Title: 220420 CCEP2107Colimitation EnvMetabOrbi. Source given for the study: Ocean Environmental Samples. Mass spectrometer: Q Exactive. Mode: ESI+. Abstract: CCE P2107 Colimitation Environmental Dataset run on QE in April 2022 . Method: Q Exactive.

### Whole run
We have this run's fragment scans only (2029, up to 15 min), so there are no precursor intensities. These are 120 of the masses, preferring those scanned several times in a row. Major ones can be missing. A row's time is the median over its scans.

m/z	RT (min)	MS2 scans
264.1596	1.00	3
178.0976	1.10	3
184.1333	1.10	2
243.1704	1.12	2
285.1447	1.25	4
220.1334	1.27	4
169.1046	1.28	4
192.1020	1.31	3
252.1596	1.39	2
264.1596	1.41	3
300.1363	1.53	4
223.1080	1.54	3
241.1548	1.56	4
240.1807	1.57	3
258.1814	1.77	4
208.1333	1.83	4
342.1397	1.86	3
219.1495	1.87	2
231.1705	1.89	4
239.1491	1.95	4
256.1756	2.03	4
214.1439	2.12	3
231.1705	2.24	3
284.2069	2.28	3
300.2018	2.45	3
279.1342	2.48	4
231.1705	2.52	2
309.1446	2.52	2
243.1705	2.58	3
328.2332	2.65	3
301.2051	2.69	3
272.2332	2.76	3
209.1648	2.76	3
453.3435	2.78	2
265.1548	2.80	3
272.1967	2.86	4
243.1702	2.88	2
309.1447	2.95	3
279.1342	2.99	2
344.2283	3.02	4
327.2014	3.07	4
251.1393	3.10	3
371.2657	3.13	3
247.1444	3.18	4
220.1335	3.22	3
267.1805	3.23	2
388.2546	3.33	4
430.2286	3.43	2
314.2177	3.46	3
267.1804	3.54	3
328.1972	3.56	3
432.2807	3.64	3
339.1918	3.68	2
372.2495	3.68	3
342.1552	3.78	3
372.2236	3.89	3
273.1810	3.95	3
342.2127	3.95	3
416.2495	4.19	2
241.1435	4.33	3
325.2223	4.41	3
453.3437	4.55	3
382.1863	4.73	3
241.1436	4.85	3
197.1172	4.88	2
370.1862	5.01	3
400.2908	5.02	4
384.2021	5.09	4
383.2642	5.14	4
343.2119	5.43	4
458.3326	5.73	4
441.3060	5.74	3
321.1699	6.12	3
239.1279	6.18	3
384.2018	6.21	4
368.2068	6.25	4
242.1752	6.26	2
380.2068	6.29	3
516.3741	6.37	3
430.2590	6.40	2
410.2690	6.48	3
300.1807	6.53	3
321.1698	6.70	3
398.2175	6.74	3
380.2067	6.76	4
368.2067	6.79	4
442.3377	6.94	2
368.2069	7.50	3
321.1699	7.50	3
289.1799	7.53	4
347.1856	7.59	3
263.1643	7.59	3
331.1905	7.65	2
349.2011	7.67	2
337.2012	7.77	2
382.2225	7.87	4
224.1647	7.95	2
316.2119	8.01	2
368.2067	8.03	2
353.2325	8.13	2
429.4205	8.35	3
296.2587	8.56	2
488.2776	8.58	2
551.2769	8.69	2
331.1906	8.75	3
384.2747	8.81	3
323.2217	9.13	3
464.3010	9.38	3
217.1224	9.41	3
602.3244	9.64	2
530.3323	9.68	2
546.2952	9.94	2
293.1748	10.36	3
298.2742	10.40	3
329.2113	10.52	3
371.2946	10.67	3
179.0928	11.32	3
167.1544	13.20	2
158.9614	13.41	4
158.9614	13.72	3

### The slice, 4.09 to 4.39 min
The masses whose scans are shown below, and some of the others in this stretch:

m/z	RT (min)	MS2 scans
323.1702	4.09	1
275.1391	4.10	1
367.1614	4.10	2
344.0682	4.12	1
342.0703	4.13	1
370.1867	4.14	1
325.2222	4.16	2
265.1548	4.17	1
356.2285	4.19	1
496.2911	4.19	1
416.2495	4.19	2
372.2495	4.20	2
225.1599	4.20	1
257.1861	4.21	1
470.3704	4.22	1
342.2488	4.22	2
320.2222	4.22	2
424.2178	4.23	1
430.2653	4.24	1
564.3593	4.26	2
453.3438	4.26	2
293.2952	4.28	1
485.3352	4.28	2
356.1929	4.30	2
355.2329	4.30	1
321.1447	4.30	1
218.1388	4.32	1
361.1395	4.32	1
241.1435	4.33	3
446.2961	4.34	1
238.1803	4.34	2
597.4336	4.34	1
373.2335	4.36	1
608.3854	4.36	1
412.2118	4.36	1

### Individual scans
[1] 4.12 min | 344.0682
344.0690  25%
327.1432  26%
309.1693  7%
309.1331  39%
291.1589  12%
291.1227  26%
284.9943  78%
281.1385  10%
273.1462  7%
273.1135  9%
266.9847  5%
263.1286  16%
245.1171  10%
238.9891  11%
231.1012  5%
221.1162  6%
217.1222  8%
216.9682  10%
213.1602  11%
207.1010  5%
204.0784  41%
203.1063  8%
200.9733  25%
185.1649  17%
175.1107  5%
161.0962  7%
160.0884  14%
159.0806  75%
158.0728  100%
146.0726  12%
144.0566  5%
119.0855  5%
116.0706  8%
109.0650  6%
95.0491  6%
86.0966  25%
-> Probably not a sample metabolite as such: calcium adduct ion, CaC9H22NO8S+. Confidence 0.66.

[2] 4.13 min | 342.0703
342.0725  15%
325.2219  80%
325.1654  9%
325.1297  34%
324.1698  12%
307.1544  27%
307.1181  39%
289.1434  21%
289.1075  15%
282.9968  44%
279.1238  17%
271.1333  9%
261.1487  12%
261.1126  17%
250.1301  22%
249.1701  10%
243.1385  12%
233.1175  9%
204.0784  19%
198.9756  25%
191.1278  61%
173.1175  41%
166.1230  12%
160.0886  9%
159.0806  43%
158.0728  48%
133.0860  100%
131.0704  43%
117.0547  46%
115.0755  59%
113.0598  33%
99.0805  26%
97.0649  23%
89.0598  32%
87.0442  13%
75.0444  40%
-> Neutral losses: C3H9N to 282.9968. Fragments with one fitting formula: 131.0704 C6H11O3+, 117.0547 C5H9O3+, 115.0755 C6H11O2+, 113.0598 C6H9O2+, 99.0805 C6H11O+, 97.0649 C6H9O+, 89.0598 C4H9O2+, 87.0442 C4H7O2+, 75.0444 C3H7O2+. Formula: undetermined. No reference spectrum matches.

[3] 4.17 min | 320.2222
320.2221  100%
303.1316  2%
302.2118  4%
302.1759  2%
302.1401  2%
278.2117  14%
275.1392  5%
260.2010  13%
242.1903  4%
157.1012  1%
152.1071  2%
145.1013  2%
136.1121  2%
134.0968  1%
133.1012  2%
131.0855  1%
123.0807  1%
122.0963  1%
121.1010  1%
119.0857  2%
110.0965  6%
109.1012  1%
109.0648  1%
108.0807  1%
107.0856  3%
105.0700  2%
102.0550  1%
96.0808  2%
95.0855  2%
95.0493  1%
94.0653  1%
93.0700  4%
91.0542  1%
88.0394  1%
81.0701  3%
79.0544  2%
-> Composition C19H30NO3+; not identified further. Confidence 1.00.
Assigned peaks: 79.0544: C6H7+; 81.0701: C6H9+; 88.0394: C3H6NO2+; 91.0542: C7H7+; 93.0700: C7H9+; 94.0653: C6H8N+; 95.0493: C6H7O+; 95.0855: C7H11+; 96.0808: C6H10N+; 102.0550: C4H8NO2+; 105.0700: C8H9+; 107.0856: C8H11+; 108.0807: C7H10N+; 109.0648: C7H9O+; 109.1012: C8H13+; 110.0965: C7H12N+; 119.0857: C9H11+; 122.0963: C8H12N+; 123.0807: C8H11O+; 131.0855: C10H11+; 134.0968: C9H12N+; 136.1121: C9H14N+; 152.1071: C9H14NO+; 157.1012: C12H13+; 242.1903: C17H24N+ (loss of C2H6O3); 260.2010: C17H26NO+ (loss of C2H4O2); 278.2117: C17H28NO2+ (loss of C2H2O); 302.2118: C19H28NO2+ (loss of H2O); 320.2221: C19H30NO3+ precursor

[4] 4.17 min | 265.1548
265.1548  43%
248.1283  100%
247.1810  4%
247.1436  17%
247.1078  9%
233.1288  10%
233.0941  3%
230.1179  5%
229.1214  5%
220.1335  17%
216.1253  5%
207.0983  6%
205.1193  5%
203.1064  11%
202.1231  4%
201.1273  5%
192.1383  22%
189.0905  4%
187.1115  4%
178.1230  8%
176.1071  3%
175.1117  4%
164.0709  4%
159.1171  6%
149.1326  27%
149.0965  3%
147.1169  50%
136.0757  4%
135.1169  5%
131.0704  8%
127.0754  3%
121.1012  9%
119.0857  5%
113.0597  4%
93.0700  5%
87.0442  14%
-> Composition C14H21N2O3+; not identified further. Confidence 0.99.
Assigned peaks: 87.0442: C4H7O2+; 93.0700: C7H9+; 113.0597: C6H9O2+; 119.0857: C9H11+; 131.0704: C6H11O3+; 135.1169: C10H15+; 147.1169: C11H15+; 149.1326: C11H17+; 159.1171: C12H15+; 164.0709: C9H10NO2+; 175.1117: C12H15O+ (loss of C2H6N2O2); 178.1230: C11H16NO+ (loss of C3H5NO2); 192.1383: C12H18NO+ (loss of C2H3NO2); 203.1064: C13H15O2+ (loss of CH6N2O); 220.1335: C13H18NO2+ (loss of CH3NO); 230.1179: C14H16NO2+ (loss of H2O + NH3); 233.1288: C13H17N2O2+ (loss of CH4O); 247.1436: C14H19N2O2+ (loss of H2O); 248.1283: C14H18NO3+ (loss of NH3); 265.1548: C14H21N2O3+ precursor

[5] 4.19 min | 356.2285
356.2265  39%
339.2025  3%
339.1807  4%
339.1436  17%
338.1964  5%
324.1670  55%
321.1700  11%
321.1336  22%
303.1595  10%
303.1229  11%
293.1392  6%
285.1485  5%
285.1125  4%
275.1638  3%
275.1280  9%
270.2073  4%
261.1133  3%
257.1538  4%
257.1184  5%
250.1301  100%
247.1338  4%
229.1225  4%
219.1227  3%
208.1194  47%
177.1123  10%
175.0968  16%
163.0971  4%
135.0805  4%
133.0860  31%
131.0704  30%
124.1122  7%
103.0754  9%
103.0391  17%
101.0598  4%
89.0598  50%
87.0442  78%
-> Ion formula probably C15H34NO8+. A better scan would help confirm this.

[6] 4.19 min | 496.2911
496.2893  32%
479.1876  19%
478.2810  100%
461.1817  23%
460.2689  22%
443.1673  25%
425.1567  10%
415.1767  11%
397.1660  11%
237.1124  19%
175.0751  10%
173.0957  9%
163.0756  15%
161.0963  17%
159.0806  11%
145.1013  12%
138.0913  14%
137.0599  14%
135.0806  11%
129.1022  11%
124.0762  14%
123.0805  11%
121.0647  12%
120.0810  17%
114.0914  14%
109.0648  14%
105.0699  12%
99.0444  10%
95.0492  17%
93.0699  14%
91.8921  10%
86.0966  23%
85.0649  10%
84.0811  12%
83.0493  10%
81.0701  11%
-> Ion formula probably C26H42NO8+. Confidence 0.81.
Assigned peaks: 81.0701: C6H9+; 83.0493: C5H7O+; 84.0811: C5H10N+; 85.0649: C5H9O+; 86.0966: C5H12N+; 93.0699: C7H9+; 95.0492: C6H7O+; 99.0444: C5H7O2+; 105.0699: C8H9+; 109.0648: C7H9O+; 114.0914: C6H12NO+; 120.0810: C8H10N+; 121.0647: C8H9O+; 123.0805: C8H11O+; 124.0762: C7H10NO+; 135.0806: C9H11O+; 137.0599: C8H9O2+; 138.0913: C8H12NO+; 159.0806: C11H11O+; 161.0963: C11H13O+; 163.0756: C10H11O2+; 173.0957: C12H13O+; 175.0751: C11H11O2+; 237.1124: C13H17O4+; 460.2689: C26H38NO6+ (loss of 2 H2O); 478.2810: C26H40NO7+ (loss of H2O); 496.2893: C26H42NO8+ precursor

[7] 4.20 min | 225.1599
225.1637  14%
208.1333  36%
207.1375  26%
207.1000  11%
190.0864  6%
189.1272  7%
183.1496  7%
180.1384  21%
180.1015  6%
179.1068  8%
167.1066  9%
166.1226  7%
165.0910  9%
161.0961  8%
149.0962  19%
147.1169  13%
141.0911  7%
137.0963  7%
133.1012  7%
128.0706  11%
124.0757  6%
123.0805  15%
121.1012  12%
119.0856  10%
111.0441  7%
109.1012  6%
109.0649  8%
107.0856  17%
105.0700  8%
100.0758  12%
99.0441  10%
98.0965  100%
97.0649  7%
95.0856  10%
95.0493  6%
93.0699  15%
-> Composition C12H21N2O2+; not identified further. Confidence 0.97.
Assigned peaks: 93.0699: C7H9+; 95.0493: C6H7O+; 95.0856: C7H11+; 97.0649: C6H9O+; 98.0965: C6H12N+; 99.0441: C5H7O2+; 100.0758: C5H10NO+; 105.0700: C8H9+; 107.0856: C8H11+; 109.0649: C7H9O+; 109.1012: C8H13+; 111.0441: C6H7O2+; 119.0856: C9H11+; 123.0805: C8H11O+; 124.0757: C7H10NO+; 128.0706: C6H10NO2+ (loss of C6H11N); 137.0963: C9H13O+ (loss of C3H8N2O); 141.0911: C8H13O2+ (loss of C4H8N2); 147.1169: C11H15+ (loss of CH6N2O2); 149.0962: C10H13O+ (loss of C2H8N2O); 161.0961: C11H13O+; 165.0910: C10H13O2+ (loss of C2H8N2); 166.1226: C10H16NO+ (loss of C2H5NO); 167.1066: C10H15O2+ (loss of C2H6N2); 179.1068: C11H15O2+ (loss of CH6N2); 180.1015: C10H14NO2+ (loss of C2H7N); 180.1384: C11H18NO+ (loss of CH3NO); 183.1496: C10H19N2O+ (loss of C2H2O); 208.1333: C12H18NO2+ (loss of NH3)

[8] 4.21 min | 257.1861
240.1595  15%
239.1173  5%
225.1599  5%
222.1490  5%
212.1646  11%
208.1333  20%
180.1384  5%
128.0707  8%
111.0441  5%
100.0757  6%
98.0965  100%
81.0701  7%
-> C13H25N2O3+; most likely C13H24N2O3 as [M+H]+. No structure assigned. Confidence 0.89.
Assigned peaks: 81.0701: C6H9+; 98.0965: C6H12N+; 100.0757: C5H10NO+; 111.0441: C6H7O2+; 128.0707: C6H10NO2+; 180.1384: C11H18NO+ (loss of C2H7NO2); 208.1333: C12H18NO2+; 212.1646: C12H22NO2+ (loss of CH3NO); 222.1490: C13H20NO2+ (loss of H2O + NH3); 225.1599: C12H21N2O2+ (loss of CH4O); 240.1595: C13H22NO3+ (loss of NH3)

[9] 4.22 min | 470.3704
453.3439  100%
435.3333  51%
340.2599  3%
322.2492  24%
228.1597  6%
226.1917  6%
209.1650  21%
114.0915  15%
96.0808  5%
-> Tentatively O=C1CCCCCNC(=O)CCCCCNC(=O)CCCCCNC(=O)CCCCCN1 (C24H44N4O4, [M+NH4]+). Confidence 0.63. Likely class: Lactams.
Ranked candidates for C24H44N4O4 [M+NH4]+: O=C1CCCCCNC(=O)CCCCCNC(=O)CCCCCNC(=O)CCCCCN1: 63%; other: 37%
Assigned peaks: 96.0808: C6H10N+; 114.0915: C6H12NO+; 209.1650: C12H21N2O+; 226.1917: C12H24N3O+; 228.1597: C12H22NO3+; 322.2492: C18H32N3O2+; 435.3333: C24H43N4O3+ (loss of H2O + NH3); 453.3439: C24H45N4O4+ (loss of NH3)

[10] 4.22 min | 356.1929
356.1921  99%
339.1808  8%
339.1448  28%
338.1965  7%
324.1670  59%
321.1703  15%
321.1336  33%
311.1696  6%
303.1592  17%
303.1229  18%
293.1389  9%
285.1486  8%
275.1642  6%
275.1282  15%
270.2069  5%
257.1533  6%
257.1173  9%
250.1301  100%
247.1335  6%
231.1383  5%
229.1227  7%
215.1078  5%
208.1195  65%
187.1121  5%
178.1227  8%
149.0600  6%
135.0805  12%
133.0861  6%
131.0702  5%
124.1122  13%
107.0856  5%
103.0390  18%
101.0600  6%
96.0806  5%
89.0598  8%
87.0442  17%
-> Ion formula probably C14H30NO9+. A better scan would help confirm this.

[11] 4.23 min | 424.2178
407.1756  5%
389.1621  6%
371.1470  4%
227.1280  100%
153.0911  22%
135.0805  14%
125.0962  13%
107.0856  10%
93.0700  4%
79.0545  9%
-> C18H34NO10+; most likely C18H30O10 as [M+NH4]+. No structure assigned. Confidence 0.96.
Assigned peaks: 79.0545: C6H7+; 107.0856: C8H11+; 125.0962: C8H13O+; 135.0805: C9H11O+; 153.0911: C9H13O2+; 227.1280: C12H19O4+

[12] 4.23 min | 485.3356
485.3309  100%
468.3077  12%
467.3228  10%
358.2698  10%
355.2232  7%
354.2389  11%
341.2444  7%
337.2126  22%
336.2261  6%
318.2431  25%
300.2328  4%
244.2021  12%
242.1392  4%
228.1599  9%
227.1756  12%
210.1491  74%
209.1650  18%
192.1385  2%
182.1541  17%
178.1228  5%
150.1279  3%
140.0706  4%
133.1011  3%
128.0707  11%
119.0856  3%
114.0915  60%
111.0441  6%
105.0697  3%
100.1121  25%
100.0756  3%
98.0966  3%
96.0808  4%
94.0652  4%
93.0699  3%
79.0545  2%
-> C24H45N4O6+; most likely C24H44N4O6 as [M+H]+. No structure assigned. Confidence 0.97. Likely class: Fatty Acyls.
Assigned peaks: 94.0652: C6H8N+; 96.0808: C6H10N+; 100.1121: C6H14N+; 111.0441: C6H7O2+; 114.0915: C6H12NO+; 128.0707: C6H10NO2+; 140.0706: C7H10NO2+; 178.1228: C11H16NO+; 182.1541: C11H20NO+; 209.1650: C12H21N2O+; 210.1491: C12H20NO2+; 227.1756: C12H23N2O2+; 228.1599: C12H22NO3+; 242.1392: C12H20NO4+; 244.2021: C12H26N3O2+; 318.2431: C20H32NO2+; 337.2126: C18H29N2O4+; 341.2444: C18H33N2O4+; 354.2389: C18H32N3O4+; 355.2232: C18H31N2O5+; 358.2698: C18H36N3O4+; 467.3228: C24H43N4O5+ (loss of H2O); 468.3077: C24H42N3O6+ (loss of NH3); 485.3309: C24H45N4O6+ precursor

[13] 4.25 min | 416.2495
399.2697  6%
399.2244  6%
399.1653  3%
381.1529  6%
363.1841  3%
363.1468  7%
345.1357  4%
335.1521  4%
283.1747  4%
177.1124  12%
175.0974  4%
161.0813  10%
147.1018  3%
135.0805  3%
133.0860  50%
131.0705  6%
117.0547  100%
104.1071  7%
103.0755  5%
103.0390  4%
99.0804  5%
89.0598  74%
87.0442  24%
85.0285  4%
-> C17H38NO10+; most likely C17H34O10 as [M+NH4]+. No structure assigned. Confidence 0.94.
Ranked candidates for C17H34O10 [M+NH4]+: COC(=O)COCCOCCOCCOCCOCCOCCOCCO: 10%; O=C(O)CCOCCOCCOCCOCCOCCOCCOCCO: 9%; other: 81%
Assigned peaks: 87.0442: C4H7O2+; 89.0598: C4H9O2+; 99.0804: C6H11O+; 103.0390: C4H7O3+; 103.0755: C5H11O2+; 117.0547: C5H9O3+; 131.0705: C6H11O3+; 161.0813: C7H13O4+; 175.0974: C8H15O4+; 177.1124: C8H17O4+

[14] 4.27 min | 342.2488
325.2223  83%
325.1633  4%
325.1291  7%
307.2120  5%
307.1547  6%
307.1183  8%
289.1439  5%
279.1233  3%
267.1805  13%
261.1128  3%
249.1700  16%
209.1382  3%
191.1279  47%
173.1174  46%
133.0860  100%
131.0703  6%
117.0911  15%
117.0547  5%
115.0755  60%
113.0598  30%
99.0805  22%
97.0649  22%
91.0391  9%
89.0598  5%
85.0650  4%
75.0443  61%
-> C15H36NO7+; most likely C15H32O7 as [M+NH4]+. No structure assigned. Confidence 0.99.
Ranked candidates for C15H32O7 [M+NH4]+: CC(O)COCC(COCC(C)OCC(C)O)OCC(C)O: 12%; other: 88%
Assigned peaks: 75.0443: C3H7O2+; 85.0650: C5H9O+; 89.0598: C4H9O2+; 91.0391: C3H7O3+; 97.0649: C6H9O+; 99.0805: C6H11O+; 113.0598: C6H9O2+; 115.0755: C6H11O2+; 117.0547: C5H9O3+; 117.0911: C6H13O2+; 131.0703: C6H11O3+; 173.1174: C9H17O3+; 249.1700: C12H25O5+; 267.1805: C12H27O6+ (loss of C3H9NO); 307.2120: C15H31O6+ (loss of H2O + NH3); 325.2223: C15H33O7+ (loss of NH3)

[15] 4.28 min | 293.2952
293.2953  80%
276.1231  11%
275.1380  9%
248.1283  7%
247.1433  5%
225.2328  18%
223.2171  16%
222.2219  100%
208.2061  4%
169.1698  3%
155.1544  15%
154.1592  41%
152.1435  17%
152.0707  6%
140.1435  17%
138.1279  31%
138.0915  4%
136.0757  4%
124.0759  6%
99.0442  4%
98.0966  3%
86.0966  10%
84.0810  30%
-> Composition C19H37N2+; not identified further. Confidence 1.00.
Assigned peaks: 84.0810: C5H10N+; 86.0966: C5H12N+; 138.1279: C9H16N+; 140.1435: C9H18N+; 152.1435: C10H18N+; 154.1592: C10H20N+; 155.1544: C9H19N2+; 222.2219: C15H28N+ (loss of C4H9N); 223.2171: C14H27N2+ (loss of C5H10); 225.2328: C14H29N2+ (loss of C5H8); 293.2953: C19H37N2+ precursor

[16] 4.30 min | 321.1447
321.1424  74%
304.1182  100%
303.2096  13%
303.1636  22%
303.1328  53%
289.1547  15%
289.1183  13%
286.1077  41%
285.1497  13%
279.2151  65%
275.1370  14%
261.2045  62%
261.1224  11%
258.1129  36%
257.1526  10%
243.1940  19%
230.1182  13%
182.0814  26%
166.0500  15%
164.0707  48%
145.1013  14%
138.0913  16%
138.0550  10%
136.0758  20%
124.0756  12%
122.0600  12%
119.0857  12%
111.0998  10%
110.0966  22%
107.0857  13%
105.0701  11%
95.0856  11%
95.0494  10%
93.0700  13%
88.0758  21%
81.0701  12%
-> C16H21N2O5+; most likely C16H20N2O5 as [M+H]+. No structure assigned. Confidence 0.78.
Assigned peaks: 81.0701: C6H9+; 88.0758: C4H10NO+; 93.0700: C7H9+; 95.0494: C6H7O+; 95.0856: C7H11+; 105.0701: C8H9+; 107.0857: C8H11+; 110.0966: C7H12N+; 119.0857: C9H11+; 122.0600: C7H8NO+; 124.0756: C7H10NO+; 136.0758: C8H10NO+; 138.0550: C7H8NO2+; 138.0913: C8H12NO+; 164.0707: C9H10NO2+; 166.0500: C8H8NO3+; 182.0814: C9H12NO3+; 230.1182: C14H16NO2+ (loss of C2H5NO3); 258.1129: C15H16NO3+ (loss of CH5NO2); 286.1077: C16H16NO4+ (loss of H2O + NH3); 289.1183: C15H17N2O4+ (loss of CH4O); 304.1182: C16H18NO5+ (loss of NH3); 321.1424: C16H21N2O5+ precursor

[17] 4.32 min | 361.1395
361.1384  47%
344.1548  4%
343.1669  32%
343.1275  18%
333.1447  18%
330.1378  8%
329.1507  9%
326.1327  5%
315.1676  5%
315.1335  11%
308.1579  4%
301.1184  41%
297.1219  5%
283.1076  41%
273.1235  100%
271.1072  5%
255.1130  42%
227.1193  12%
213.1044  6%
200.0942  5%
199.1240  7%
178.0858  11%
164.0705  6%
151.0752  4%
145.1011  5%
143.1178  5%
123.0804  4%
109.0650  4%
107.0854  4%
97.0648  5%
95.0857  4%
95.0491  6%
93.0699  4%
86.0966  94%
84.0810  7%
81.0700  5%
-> C18H21N2O6+; most likely C18H20N2O6 as [M+H]+. No structure assigned. Confidence 0.88.
Ranked candidates for C18H20N2O6 [M+H]+: CC1=C(CCC(=O)O)C(=Cc2[nH]c(C=O)c(C)c2CCC(=O)O)NC1=O (in silico): 9%; Cc1c(-c2[nH]c(C=O)c(CCC(=O)O)c2C)[nH]c(C=O)c1CCC(=O)O (in silico): 3%; Cc1c(C=O)[nH]c(-c2[nH]c(C=O)c(C)c2CCC(=O)O)c1CCC(=O)O (in silico): 3%; other: 85%
Assigned peaks: 81.0700: C6H9+; 84.0810: C5H10N+; 86.0966: C5H12N+; 93.0699: C7H9+; 95.0491: C6H7O+; 95.0857: C7H11+; 97.0648: C6H9O+; 107.0854: C8H11+; 109.0650: C7H9O+; 143.1178: C7H15N2O+; 151.0752: C9H11O2+; 164.0705: C9H10NO2+; 178.0858: C10H12NO2+; 199.1240: C13H15N2+; 255.1130: C15H15N2O2+; 271.1072: C15H15N2O3+ (loss of C3H6O3); 273.1235: C15H17N2O3+ (loss of C3H4O3); 283.1076: C16H15N2O3+ (loss of C2H6O3); 301.1184: C16H17N2O4+ (loss of C2H4O2); 315.1335: C17H19N2O4+ (loss of CH2O2); 333.1447: C17H21N2O5+ (loss of CO); 361.1384: C18H21N2O6+ precursor

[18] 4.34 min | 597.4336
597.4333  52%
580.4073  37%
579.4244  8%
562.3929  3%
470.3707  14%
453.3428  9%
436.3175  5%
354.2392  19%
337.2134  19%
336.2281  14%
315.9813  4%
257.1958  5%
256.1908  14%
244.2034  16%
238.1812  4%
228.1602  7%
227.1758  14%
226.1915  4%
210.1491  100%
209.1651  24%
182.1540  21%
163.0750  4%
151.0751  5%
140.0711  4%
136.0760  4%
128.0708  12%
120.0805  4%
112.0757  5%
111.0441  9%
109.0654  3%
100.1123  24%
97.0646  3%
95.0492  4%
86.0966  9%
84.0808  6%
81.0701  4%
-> C30H57N6O6+; most likely C30H56N6O6 as [M+H]+. No structure assigned. Confidence 0.92. Likely class: Fatty Acyls.
Ranked candidates for C30H56N6O6 [M+H]+: NC(=O)CCCCC(=O)NCCCCCCNC(=O)CCCCC(=O)NCCCCCCNC(=O)CCCCC(N)=O (in silico): 14%; other: 86%
Assigned peaks: 84.0808: C5H10N+; 86.0966: C5H12N+; 100.1123: C6H14N+; 111.0441: C6H7O2+; 112.0757: C6H10NO+; 120.0805: C8H10N+; 128.0708: C6H10NO2+; 140.0711: C7H10NO2+; 151.0751: C9H11O2+; 182.1540: C11H20NO+; 209.1651: C12H21N2O+; 210.1491: C12H20NO2+; 227.1758: C12H23N2O2+; 228.1602: C12H22NO3+; 256.1908: C14H26NO3+; 336.2281: C18H30N3O3+; 337.2134: C18H29N2O4+; 354.2392: C18H32N3O4+; 436.3175: C24H42N3O4+; 453.3428: C24H45N4O4+; 470.3707: C24H48N5O4+; 579.4244: C30H55N6O5+ (loss of H2O); 580.4073: C30H54N5O6+ (loss of NH3); 597.4333: C30H57N6O6+ precursor

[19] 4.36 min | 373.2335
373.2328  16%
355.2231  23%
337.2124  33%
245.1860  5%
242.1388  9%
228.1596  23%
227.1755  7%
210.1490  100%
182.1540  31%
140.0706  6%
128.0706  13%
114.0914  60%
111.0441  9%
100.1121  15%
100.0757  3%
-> Tentatively O=C(O)CCCCC(=O)NCCCCCCNC(=O)CCCCC(=O)O or a related isomer (C18H32N2O6, [M+H]+). Confidence 0.51. Likely class: Carboxylic acids and derivatives.
Ranked candidates for C18H32N2O6 [M+H]+: O=C(O)CCCCC(=O)NCCCCCCNC(=O)CCCCC(=O)O: 25%; other: 75%
Assigned peaks: 100.1121: C6H14N+; 111.0441: C6H7O2+; 114.0914: C6H12NO+; 128.0706: C6H10NO2+; 140.0706: C7H10NO2+; 182.1540: C11H20NO+; 210.1490: C12H20NO2+; 227.1755: C12H23N2O2+; 228.1596: C12H22NO3+; 242.1388: C12H20NO4+; 245.1860: C12H25N2O3+; 337.2124: C18H29N2O4+ (loss of 2 H2O); 355.2231: C18H31N2O5+ (loss of H2O); 373.2328: C18H33N2O6+ precursor

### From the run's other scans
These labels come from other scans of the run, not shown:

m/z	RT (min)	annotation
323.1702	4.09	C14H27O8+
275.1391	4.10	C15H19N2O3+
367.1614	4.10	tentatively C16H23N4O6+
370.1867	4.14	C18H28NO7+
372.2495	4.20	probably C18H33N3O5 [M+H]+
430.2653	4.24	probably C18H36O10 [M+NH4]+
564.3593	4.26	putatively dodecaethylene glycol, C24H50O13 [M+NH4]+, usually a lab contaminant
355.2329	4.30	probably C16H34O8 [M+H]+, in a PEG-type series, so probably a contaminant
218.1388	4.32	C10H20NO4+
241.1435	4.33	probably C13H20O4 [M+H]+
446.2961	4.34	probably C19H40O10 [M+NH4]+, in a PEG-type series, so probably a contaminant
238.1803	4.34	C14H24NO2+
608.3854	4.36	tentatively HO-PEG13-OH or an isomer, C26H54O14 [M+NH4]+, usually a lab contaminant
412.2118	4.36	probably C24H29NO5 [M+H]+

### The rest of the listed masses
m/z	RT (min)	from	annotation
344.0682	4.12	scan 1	probably a calcium adduct ion
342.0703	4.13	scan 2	unknown
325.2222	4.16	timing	probably [M+H]+ of the molecule that gives 342.2488 (C15H32O7)
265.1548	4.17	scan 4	C14H21N2O3+
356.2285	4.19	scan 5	tentatively C15H34NO8+
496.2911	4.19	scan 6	tentatively C26H42NO8+
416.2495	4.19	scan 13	probably C17H34O10 [M+NH4]+, in a PEG-type series, so probably a contaminant
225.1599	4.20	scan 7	C12H21N2O2+
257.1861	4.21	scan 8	probably C13H24N2O3 [M+H]+
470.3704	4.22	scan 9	tentatively O=C1CCCCCNC(=O)CCCCCNC(=O)CCCCCNC(=O)CCCCCN1, C24H44N4O4 [M+NH4]+, usually a lab contaminant
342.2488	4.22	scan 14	probably C15H32O7 [M+NH4]+
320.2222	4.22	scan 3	C19H30NO3+
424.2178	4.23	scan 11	probably C18H30O10 [M+NH4]+
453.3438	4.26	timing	probably [M+H]+ of the molecule that gives 470.3704 (tentatively O=C1CCCCCNC(=O)CCCCCNC(=O)CCCCCNC(=O)CCCCCN1), usually a lab contaminant
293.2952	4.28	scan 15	C19H37N2+
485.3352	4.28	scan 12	probably C24H44N4O6 [M+H]+
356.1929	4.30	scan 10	tentatively C14H30NO9+
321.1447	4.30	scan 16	probably C16H20N2O5 [M+H]+
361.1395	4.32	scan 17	probably C18H20N2O6 [M+H]+
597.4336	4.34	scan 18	probably C30H56N6O6 [M+H]+
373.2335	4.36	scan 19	tentatively O=C(O)CCCCC(=O)NCCCCCCNC(=O)CCCCC(=O)O or an isomer, C18H32N2O6 [M+H]+, usually a lab contaminant

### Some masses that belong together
- At 4.22 min, 2 masses probably come from one molecule, tentatively O=C1CCCCCNC(=O)CCCCCNC(=O)CCCCCNC(=O)CCCCCN1 (C24H44N4O4), usually a lab contaminant: 470.3704 [M+NH4]+ and 453.3438 [M+H]+.
- At 4.22 min, 2 masses probably come from one molecule, C15H32O7: 342.2488 [M+NH4]+ and 325.2222 [M+H]+.